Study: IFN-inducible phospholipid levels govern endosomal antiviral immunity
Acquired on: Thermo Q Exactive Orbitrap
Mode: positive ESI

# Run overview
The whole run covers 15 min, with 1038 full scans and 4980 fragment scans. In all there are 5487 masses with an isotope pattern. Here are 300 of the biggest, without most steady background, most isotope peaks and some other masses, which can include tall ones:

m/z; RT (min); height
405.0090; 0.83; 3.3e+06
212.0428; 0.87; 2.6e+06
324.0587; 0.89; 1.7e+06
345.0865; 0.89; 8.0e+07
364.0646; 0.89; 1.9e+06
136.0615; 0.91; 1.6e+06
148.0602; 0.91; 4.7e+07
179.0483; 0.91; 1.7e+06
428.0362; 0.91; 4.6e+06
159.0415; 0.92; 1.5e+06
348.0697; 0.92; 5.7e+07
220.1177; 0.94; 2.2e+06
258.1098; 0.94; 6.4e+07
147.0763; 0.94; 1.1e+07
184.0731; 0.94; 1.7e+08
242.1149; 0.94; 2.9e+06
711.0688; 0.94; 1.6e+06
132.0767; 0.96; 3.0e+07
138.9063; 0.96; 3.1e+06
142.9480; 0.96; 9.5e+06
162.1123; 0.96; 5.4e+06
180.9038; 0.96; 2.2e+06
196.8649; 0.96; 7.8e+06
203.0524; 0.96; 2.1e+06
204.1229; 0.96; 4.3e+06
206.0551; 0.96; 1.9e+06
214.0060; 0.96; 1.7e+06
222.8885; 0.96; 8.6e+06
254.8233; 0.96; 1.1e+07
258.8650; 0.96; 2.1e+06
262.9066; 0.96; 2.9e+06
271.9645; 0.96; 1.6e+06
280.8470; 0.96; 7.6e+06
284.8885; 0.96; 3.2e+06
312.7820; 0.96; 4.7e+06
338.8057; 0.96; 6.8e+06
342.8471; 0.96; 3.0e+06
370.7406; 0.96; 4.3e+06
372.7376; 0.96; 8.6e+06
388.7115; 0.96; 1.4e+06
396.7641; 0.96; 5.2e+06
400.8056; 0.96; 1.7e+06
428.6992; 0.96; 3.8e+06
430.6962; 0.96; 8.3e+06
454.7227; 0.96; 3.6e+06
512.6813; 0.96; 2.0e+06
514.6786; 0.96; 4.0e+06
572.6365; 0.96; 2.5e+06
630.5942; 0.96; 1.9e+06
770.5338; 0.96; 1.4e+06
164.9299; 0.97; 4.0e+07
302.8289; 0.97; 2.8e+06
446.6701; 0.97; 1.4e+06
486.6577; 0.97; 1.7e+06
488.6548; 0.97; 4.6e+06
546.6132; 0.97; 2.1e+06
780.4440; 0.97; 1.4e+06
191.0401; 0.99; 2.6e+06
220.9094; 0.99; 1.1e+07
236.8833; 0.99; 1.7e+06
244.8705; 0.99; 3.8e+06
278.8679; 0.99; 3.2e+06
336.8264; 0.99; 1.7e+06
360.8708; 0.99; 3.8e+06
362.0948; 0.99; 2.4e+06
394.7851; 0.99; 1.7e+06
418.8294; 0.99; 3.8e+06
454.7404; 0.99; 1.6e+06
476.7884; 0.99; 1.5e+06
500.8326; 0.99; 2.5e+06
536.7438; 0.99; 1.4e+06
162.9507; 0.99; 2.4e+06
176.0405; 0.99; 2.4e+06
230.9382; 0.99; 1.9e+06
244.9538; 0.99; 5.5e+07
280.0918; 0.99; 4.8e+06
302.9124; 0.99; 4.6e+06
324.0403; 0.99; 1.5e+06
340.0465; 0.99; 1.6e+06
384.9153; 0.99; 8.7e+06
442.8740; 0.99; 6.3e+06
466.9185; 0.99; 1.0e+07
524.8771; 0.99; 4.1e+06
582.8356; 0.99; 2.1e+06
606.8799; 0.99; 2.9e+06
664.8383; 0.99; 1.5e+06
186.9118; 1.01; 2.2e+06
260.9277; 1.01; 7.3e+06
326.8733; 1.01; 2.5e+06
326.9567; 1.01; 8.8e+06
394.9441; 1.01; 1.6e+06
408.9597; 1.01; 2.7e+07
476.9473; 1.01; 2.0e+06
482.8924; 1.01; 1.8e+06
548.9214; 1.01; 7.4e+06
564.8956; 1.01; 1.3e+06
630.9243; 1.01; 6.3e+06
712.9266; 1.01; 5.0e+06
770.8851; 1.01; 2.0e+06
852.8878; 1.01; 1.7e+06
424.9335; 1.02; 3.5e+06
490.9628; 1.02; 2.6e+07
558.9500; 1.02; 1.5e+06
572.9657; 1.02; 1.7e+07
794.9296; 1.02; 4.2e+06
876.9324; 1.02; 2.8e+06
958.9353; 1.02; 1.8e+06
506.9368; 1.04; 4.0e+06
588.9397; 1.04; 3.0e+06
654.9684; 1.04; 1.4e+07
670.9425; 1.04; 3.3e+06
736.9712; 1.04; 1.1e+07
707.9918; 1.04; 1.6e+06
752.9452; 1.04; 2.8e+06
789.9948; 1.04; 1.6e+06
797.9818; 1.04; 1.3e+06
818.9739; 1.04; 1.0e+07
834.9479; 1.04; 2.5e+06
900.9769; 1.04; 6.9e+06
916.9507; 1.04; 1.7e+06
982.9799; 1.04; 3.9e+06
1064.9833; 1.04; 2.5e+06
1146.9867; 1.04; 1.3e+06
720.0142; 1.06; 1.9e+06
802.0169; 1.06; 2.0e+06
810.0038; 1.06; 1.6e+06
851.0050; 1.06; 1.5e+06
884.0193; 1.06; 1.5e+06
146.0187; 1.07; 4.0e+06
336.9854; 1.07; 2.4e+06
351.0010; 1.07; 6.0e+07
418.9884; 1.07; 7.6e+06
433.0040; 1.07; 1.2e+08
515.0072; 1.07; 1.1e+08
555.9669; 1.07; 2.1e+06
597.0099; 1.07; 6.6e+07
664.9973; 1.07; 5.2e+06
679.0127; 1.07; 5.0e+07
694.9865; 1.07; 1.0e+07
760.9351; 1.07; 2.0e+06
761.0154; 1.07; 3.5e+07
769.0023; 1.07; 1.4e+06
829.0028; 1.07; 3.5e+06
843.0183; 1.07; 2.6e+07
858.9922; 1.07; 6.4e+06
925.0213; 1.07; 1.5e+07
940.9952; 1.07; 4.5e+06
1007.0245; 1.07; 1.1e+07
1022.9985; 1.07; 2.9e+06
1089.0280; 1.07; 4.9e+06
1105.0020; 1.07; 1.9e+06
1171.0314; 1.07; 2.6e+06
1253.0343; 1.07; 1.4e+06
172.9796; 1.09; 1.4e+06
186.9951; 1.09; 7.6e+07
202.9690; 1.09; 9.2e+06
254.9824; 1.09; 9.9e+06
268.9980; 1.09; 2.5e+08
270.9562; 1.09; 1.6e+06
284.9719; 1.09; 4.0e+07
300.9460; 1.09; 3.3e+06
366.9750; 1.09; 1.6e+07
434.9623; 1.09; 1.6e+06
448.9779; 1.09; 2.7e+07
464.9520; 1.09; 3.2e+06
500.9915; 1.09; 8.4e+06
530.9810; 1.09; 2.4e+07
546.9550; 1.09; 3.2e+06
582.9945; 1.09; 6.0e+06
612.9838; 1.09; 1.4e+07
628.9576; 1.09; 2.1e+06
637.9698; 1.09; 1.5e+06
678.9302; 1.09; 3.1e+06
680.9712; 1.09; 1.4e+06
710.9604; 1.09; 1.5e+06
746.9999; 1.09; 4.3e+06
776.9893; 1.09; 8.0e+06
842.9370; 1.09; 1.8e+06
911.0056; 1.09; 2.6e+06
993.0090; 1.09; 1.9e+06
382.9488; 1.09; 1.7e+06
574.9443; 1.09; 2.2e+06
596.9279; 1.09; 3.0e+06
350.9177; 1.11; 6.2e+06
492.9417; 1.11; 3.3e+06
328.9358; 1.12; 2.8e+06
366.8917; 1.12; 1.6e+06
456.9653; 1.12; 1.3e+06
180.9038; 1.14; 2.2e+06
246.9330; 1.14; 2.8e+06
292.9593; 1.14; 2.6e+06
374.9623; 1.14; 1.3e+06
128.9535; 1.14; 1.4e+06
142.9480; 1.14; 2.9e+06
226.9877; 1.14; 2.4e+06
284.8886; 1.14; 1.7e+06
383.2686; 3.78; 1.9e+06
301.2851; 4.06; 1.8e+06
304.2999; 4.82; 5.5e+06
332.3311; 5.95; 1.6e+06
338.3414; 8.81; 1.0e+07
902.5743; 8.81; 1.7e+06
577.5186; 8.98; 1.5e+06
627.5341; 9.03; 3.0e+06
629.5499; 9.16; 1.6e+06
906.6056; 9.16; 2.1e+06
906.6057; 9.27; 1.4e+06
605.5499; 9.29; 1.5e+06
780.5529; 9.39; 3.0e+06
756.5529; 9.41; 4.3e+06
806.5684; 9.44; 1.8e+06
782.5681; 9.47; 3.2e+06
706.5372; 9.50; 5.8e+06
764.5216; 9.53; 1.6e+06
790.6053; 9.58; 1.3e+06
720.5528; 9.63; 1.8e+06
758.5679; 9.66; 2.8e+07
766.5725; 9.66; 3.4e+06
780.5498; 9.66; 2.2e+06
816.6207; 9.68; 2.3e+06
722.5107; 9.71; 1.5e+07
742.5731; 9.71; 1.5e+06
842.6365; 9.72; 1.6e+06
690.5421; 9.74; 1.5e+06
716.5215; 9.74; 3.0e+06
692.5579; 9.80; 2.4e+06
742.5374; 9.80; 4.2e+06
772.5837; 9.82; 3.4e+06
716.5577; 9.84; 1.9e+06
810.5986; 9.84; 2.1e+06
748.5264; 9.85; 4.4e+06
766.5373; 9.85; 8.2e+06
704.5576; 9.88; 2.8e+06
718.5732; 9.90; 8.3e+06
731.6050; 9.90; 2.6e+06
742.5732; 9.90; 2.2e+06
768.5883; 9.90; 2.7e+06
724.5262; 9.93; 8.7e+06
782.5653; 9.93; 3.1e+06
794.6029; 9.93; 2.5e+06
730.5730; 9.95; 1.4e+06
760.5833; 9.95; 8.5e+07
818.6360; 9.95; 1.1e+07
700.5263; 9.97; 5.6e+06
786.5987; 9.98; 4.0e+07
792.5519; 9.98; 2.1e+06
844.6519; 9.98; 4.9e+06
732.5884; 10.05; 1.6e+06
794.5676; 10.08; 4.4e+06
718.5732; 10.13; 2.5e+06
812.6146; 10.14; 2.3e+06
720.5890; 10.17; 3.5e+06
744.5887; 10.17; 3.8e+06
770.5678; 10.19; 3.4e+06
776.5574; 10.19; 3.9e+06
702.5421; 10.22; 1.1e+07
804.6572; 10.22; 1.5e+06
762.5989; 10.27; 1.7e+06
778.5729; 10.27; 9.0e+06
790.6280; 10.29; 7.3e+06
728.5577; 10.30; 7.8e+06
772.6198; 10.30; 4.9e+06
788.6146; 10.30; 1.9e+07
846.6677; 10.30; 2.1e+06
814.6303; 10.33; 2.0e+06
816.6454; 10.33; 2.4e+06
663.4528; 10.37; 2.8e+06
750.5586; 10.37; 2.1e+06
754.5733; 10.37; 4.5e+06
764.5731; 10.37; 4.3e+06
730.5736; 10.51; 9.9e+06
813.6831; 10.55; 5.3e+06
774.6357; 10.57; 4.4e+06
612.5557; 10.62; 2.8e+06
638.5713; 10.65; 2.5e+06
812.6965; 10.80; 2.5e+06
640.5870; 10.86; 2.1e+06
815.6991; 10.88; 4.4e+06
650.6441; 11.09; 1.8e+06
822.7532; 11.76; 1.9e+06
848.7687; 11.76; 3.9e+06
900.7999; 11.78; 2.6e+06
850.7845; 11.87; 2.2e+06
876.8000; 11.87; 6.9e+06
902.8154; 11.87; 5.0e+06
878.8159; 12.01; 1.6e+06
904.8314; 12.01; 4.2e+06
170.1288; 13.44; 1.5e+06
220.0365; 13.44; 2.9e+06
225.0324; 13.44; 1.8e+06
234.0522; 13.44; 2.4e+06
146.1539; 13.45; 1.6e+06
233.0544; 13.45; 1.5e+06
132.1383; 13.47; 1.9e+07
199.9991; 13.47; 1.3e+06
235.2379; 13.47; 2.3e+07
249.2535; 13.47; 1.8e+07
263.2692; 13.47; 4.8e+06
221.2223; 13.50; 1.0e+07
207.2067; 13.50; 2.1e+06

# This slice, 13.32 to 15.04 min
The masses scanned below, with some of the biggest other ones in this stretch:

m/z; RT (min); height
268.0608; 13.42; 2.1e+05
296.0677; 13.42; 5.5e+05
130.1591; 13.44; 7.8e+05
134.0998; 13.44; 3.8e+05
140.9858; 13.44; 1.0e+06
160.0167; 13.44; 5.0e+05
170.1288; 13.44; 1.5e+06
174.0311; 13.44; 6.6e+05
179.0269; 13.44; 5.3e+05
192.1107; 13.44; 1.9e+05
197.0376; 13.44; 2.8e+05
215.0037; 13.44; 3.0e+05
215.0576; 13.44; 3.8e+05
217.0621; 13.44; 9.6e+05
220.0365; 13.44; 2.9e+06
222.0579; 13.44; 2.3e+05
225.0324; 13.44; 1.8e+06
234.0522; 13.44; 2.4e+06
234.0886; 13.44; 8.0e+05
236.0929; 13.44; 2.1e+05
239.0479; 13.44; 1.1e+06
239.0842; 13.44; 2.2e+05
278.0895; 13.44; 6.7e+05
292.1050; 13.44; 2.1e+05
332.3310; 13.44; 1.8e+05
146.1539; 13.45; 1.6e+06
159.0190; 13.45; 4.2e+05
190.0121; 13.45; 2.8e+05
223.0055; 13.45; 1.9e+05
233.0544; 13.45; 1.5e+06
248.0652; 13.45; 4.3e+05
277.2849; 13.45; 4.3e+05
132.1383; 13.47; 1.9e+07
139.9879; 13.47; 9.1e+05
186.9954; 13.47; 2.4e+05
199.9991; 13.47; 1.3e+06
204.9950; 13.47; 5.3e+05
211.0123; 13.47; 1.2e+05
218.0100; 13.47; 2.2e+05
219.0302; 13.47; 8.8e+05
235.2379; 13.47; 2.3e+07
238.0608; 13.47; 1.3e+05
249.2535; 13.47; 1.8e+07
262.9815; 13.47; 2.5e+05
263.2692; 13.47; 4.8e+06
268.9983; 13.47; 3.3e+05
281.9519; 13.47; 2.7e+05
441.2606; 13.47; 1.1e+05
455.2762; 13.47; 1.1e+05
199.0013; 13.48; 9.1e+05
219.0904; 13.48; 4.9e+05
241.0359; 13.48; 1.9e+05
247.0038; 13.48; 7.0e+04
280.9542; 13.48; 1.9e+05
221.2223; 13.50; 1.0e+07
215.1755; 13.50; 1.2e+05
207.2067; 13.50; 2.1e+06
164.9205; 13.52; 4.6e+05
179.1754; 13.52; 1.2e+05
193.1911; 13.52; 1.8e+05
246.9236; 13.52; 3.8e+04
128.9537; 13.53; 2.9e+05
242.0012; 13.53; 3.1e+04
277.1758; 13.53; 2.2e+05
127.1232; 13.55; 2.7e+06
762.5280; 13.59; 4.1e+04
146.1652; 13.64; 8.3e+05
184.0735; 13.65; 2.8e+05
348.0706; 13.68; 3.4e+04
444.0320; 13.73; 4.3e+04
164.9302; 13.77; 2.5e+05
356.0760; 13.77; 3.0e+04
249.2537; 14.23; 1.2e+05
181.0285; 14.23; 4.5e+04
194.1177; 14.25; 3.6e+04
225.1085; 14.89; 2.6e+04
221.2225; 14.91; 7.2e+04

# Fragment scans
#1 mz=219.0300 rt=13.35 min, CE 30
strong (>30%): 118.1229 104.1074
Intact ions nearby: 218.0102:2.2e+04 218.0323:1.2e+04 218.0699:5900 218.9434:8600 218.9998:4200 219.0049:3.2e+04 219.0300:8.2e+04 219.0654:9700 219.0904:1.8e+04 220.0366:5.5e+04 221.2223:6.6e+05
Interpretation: No formula scored well. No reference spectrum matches. The spectrum may be mixed.

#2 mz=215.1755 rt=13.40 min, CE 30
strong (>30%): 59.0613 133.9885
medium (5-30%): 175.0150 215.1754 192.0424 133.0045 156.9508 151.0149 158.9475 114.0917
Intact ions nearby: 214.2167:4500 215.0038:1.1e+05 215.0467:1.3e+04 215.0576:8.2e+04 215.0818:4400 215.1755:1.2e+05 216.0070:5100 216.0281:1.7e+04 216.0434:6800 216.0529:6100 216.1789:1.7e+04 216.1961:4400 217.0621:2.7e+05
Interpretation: Tentative composition C11H23N2O2+. This scan alone may not settle the call. The spectrum may be mixed.

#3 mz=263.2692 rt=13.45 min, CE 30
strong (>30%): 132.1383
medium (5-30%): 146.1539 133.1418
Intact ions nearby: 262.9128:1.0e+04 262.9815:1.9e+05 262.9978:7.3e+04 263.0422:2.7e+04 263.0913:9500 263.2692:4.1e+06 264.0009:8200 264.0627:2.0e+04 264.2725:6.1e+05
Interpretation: Ion C14H35N2O2+, likely [2M+H]+ of C7H17NO; structure open. Likely class: Organonitrogen compounds. This ion alone may not settle the call.

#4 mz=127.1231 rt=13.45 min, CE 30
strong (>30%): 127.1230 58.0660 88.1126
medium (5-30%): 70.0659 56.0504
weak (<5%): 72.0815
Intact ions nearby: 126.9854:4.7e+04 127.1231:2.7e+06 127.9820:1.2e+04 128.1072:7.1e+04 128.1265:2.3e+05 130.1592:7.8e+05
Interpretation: Peaks explained: 88.1126 C5H14N+, 70.0659 C4H8N+, 58.0660 C3H8N+, 56.0504 C3H6N+. Ion C7H15N2+, likely [M+H]+ of C7H14N2; structure open.

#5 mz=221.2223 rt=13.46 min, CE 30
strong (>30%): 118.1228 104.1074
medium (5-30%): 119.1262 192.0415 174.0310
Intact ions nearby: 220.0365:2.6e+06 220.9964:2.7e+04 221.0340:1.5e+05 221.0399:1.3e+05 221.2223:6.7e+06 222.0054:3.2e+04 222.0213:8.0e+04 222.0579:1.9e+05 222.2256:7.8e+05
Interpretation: Fragments with one fitting formula: 118.1228 C6H16NO+, 104.1074 C5H14NO+. Often a marker: 104.1074 (choline); isomers are possible. No formula scored well. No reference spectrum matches.

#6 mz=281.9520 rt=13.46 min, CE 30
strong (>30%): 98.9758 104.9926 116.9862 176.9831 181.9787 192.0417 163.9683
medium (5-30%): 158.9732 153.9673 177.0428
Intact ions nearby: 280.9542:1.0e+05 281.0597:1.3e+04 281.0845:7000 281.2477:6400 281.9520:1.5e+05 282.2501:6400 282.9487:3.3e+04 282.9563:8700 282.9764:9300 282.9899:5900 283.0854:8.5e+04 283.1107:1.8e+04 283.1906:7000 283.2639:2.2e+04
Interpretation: No formula scored well. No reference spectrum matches.

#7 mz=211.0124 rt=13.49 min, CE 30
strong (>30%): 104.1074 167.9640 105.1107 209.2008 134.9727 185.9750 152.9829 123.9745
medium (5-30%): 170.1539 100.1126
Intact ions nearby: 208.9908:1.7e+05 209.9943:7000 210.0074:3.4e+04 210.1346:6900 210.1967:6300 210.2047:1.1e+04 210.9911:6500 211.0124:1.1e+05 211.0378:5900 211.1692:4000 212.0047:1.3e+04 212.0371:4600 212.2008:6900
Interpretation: No formula scored well. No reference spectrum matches.

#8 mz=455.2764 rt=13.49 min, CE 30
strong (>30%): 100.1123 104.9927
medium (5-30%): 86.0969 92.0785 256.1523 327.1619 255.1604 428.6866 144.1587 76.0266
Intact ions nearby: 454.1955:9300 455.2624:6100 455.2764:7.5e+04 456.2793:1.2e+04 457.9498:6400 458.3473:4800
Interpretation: Fragments with one fitting formula: 100.1123 C6H14N+, 86.0969 C5H12N+. Often a marker: 86.0969 (leucine or isoleucine immonium); isomers are possible. No formula scored well. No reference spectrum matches.

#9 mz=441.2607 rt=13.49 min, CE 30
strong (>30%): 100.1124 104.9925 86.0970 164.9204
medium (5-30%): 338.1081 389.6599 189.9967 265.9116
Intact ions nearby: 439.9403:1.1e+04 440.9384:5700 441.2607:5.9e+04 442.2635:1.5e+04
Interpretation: Fragments with one fitting formula: 100.1124 C6H14N+, 86.0970 C5H12N+. Often a marker: 86.0970 (leucine or isoleucine immonium); isomers are possible. No formula scored well. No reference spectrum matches.

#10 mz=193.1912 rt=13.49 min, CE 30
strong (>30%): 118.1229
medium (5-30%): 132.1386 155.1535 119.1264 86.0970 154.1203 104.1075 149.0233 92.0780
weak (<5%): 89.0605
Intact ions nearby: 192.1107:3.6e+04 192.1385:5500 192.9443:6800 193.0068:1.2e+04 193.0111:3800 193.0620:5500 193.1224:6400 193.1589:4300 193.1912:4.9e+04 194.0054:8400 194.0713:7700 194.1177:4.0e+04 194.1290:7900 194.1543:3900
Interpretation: Fragments with one fitting formula: 132.1386 C7H18NO+, 118.1229 C6H16NO+, 104.1075 C5H14NO+. No formula scored well. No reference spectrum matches.

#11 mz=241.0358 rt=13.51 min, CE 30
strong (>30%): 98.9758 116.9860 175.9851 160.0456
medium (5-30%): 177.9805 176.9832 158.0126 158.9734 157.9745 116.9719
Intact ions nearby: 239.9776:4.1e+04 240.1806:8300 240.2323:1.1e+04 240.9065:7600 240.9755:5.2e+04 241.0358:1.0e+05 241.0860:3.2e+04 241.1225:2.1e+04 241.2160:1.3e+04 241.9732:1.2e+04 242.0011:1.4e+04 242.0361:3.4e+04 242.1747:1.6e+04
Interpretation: Likely inorganic or metal-containing ion. This scan alone may not settle the call. The spectrum may be mixed.

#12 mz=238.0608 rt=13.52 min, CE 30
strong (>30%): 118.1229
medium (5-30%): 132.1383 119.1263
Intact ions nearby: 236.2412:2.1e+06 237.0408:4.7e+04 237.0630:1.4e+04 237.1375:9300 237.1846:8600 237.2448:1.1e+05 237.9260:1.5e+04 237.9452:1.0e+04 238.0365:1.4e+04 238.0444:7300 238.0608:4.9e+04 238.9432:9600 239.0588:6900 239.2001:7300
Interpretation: No formula scored well. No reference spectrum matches. The spectrum may be mixed.

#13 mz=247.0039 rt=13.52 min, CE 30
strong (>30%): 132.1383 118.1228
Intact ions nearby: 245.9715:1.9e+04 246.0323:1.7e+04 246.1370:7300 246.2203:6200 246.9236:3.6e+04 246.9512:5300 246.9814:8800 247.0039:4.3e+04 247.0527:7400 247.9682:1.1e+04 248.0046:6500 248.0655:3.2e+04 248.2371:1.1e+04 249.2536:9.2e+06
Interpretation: No formula scored well. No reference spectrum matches. The spectrum may be mixed.

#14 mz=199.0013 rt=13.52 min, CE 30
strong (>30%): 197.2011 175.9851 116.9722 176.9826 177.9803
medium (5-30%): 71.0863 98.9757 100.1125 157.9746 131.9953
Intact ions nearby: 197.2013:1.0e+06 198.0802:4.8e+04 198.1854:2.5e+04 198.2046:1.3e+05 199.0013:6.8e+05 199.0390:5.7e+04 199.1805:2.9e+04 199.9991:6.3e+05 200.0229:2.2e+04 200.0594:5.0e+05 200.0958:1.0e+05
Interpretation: No formula scored well. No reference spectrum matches.

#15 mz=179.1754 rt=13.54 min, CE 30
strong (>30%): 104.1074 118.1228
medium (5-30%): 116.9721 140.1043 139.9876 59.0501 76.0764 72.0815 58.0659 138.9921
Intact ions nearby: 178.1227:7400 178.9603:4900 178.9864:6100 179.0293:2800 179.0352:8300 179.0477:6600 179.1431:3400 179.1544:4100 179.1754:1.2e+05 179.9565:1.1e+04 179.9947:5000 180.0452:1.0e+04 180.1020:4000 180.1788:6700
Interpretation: The ion is C8H23N2O2+. This ion alone may not settle the call.

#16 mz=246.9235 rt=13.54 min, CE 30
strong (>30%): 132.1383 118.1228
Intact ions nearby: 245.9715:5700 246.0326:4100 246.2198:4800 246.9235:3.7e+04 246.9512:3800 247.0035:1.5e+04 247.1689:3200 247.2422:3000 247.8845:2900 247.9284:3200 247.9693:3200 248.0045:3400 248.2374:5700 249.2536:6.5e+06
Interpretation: No formula scored well. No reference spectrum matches.

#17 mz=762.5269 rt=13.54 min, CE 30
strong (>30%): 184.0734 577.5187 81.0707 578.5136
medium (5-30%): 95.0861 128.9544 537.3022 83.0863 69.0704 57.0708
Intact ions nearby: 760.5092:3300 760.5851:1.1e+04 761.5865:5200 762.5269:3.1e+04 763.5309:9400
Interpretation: Peaks explained: 95.0861 C7H11+, 81.0707 C6H9+. Lipid: PS 34:1 (C40H76NO10P, [M+H]+).

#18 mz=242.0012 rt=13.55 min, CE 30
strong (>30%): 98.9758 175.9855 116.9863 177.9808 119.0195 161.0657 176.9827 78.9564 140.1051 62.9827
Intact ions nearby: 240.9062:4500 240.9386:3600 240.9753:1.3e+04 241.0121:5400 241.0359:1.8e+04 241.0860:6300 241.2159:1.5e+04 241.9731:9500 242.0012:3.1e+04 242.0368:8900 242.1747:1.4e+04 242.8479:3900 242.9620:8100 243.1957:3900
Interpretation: Likely inorganic or metal-containing ion. The spectrum may be mixed.

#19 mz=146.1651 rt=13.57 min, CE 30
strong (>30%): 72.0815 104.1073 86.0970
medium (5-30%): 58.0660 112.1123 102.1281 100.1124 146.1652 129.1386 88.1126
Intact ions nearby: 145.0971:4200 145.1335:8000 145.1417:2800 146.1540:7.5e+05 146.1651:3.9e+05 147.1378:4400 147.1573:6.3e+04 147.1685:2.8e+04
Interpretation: Fragments: 86.0970 C5H12N+, 72.0815 C4H10N+, 58.0660 C3H8N+. Ion C7H20N3+, likely [M+H]+ of C7H19N3; structure open.
Chance of each structure for C7H19N3 [M+H]+: spermidine, NCCCCNCCCN, p=49% | not listed, p=51%

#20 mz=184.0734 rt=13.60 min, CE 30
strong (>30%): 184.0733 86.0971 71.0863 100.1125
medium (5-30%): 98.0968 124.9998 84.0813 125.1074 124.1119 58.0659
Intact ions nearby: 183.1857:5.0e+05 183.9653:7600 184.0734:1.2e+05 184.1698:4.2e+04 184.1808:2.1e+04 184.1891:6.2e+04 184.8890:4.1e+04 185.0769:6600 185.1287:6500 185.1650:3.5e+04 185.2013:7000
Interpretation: The ion is C5H15NO4P+. May be an in-source fragment.

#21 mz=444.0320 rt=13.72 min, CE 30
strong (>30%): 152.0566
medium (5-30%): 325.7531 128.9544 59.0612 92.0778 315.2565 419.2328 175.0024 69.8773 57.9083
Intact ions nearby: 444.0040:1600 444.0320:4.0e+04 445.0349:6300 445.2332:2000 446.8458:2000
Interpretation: Tentatively Guanosine diphosphate, Nc1nc(=O)c2ncn(C3OC(COP(=O)(O)OP(=O)(O)O)C(O)C3O)c2[nH]1 (C10H15N5O11P2, [M+H]+).
Chance of each structure for C10H15N5O11P2 [M+H]+: Guanosine diphosphate, Nc1nc(=O)c2ncn(C3OC(COP(=O)(O)OP(=O)(O)O)C(O)C3O)c2[nH]1, p=60% | not listed, p=40%

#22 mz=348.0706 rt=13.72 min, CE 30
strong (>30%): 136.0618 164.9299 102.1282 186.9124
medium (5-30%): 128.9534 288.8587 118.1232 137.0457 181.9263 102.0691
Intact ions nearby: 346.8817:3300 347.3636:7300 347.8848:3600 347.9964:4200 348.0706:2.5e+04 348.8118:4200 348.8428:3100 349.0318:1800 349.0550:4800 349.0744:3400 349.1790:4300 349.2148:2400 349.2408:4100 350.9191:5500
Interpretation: Fragments with one fitting formula: 136.0618 C5H6N5+, 118.1232 C6H16NO+, 102.1282 C6H16N+. Often a marker: 136.0618 (protonated adenine); isomers are possible. No formula scored well. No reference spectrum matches.

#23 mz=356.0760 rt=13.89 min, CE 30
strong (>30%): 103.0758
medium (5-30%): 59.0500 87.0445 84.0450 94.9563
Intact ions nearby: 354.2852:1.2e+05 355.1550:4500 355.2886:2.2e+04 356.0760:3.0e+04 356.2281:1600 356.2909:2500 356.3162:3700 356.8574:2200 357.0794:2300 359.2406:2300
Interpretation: Ranked ion formulas (unconfirmed): C18H14NO7+, score 0.74. Top candidate: [M+H]+ of C18H13NO7. Under C18H14NO7+: peaks explained: 87.0445 C4H7O2+, 84.0450 C4H6NO+. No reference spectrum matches. The spectrum may be mixed.

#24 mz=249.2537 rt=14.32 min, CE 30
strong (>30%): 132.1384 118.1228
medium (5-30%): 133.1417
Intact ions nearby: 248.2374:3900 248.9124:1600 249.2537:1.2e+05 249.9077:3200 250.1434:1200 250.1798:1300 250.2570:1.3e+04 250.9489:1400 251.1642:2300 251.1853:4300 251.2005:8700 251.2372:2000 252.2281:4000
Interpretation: Fragments with one fitting formula: 132.1384 C7H18NO+, 118.1228 C6H16NO+. No formula scored well. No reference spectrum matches.

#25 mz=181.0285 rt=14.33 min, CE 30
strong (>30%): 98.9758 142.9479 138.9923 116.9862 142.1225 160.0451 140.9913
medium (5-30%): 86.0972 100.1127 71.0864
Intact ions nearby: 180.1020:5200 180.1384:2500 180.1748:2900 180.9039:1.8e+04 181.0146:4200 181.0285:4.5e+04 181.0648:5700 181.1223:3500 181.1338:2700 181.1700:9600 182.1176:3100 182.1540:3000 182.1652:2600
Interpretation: No formula scored well. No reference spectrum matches. The spectrum may be mixed.

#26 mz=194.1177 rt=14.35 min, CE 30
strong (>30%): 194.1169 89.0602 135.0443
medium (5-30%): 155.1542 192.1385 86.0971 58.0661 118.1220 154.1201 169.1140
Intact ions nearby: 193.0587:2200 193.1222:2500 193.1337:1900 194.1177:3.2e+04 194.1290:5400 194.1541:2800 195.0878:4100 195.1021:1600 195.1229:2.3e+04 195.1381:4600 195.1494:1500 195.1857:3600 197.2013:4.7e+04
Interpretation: Neutral losses: C3H9N to 135.0443. Fragments with one fitting formula: 89.0602 C4H9O2+, 86.0971 C5H12N+. Often a marker: 89.0602 (polyethylene glycol unit), 86.0971 (leucine or isoleucine immonium); isomers are possible. No formula scored well. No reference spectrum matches.

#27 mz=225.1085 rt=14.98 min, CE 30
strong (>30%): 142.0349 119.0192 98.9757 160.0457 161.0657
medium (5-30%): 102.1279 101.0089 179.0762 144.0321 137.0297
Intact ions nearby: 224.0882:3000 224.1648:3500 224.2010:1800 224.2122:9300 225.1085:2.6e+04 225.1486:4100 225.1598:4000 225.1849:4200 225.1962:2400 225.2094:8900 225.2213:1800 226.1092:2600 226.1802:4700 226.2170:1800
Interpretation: No formula scored well. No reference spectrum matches. The spectrum may be mixed.

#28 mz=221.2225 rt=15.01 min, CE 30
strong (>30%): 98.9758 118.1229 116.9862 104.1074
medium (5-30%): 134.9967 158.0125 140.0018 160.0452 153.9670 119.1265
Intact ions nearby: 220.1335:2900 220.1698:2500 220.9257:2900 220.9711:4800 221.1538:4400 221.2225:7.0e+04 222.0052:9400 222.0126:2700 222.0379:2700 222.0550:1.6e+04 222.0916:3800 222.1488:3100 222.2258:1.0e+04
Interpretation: Fragments with one fitting formula: 118.1229 C6H16NO+, 104.1074 C5H14NO+. Often a marker: 104.1074 (choline); isomers are possible. No formula scored well. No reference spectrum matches.

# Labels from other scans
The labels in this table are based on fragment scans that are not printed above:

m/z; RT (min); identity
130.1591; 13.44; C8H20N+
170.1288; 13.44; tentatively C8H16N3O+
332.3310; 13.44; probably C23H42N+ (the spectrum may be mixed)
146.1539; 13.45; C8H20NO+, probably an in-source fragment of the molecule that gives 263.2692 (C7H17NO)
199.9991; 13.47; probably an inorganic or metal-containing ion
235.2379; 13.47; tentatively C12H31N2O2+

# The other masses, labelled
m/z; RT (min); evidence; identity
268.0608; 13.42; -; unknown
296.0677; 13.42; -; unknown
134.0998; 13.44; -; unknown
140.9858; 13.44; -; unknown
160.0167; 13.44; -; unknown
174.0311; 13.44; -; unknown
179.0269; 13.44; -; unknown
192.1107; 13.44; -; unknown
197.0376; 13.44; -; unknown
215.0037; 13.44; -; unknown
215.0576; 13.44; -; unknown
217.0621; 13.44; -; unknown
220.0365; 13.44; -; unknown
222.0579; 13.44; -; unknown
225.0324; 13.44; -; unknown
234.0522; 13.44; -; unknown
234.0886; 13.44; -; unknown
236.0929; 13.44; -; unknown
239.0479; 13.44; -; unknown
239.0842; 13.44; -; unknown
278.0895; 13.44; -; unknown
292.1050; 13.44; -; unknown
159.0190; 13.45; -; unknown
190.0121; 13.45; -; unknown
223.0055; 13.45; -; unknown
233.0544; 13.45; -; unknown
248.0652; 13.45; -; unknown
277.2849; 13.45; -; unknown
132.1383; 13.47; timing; probably [M+H]+ of the molecule that gives 263.2692 (C7H17NO)
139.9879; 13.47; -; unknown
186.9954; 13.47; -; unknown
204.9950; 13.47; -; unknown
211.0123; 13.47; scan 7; unknown
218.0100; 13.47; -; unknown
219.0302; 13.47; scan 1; unknown
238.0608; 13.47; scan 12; unknown
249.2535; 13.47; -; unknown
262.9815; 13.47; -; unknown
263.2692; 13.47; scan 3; probably C7H17NO [2M+H]+
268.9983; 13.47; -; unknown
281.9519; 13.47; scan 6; unknown
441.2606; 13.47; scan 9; unknown
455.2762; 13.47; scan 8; unknown
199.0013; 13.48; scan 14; unknown
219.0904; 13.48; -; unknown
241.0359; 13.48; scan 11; probably an inorganic or metal-containing ion
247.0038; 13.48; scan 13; unknown
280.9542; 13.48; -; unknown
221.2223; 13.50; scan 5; unknown
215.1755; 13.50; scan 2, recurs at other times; tentatively C11H23N2O2+ (the spectrum may be mixed) (perhaps background, or a peak's tail)
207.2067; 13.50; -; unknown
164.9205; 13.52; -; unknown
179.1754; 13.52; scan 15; probably C8H23N2O2+
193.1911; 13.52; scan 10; unknown
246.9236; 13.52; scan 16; unknown
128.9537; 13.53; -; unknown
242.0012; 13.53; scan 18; probably an inorganic or metal-containing ion
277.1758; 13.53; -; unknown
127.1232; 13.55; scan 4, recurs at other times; probably C7H14N2 [M+H]+ (perhaps background, or a peak's tail)
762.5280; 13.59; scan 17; PS 34:1, C40H76NO10P [M+H]+
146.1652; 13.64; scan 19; probably C7H19N3 [M+H]+
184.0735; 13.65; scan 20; probably C5H15NO4P+
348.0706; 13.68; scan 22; unknown
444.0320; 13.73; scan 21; tentatively Guanosine diphosphate, C10H15N5O11P2 [M+H]+
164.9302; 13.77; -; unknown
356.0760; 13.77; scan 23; unknown
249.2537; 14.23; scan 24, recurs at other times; unknown (perhaps background, or a peak's tail)
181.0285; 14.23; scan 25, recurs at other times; unknown (perhaps background, or a peak's tail)
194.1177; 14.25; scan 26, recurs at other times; unknown (perhaps background, or a peak's tail)
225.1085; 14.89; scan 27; unknown
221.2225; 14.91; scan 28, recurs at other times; unknown (perhaps background, or a peak's tail)

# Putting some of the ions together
- At 13.47 min, 3 masses probably come from one molecule, C7H17NO: 263.2692 [2M+H]+, 132.1383 [M+H]+ and 146.1539 fragment.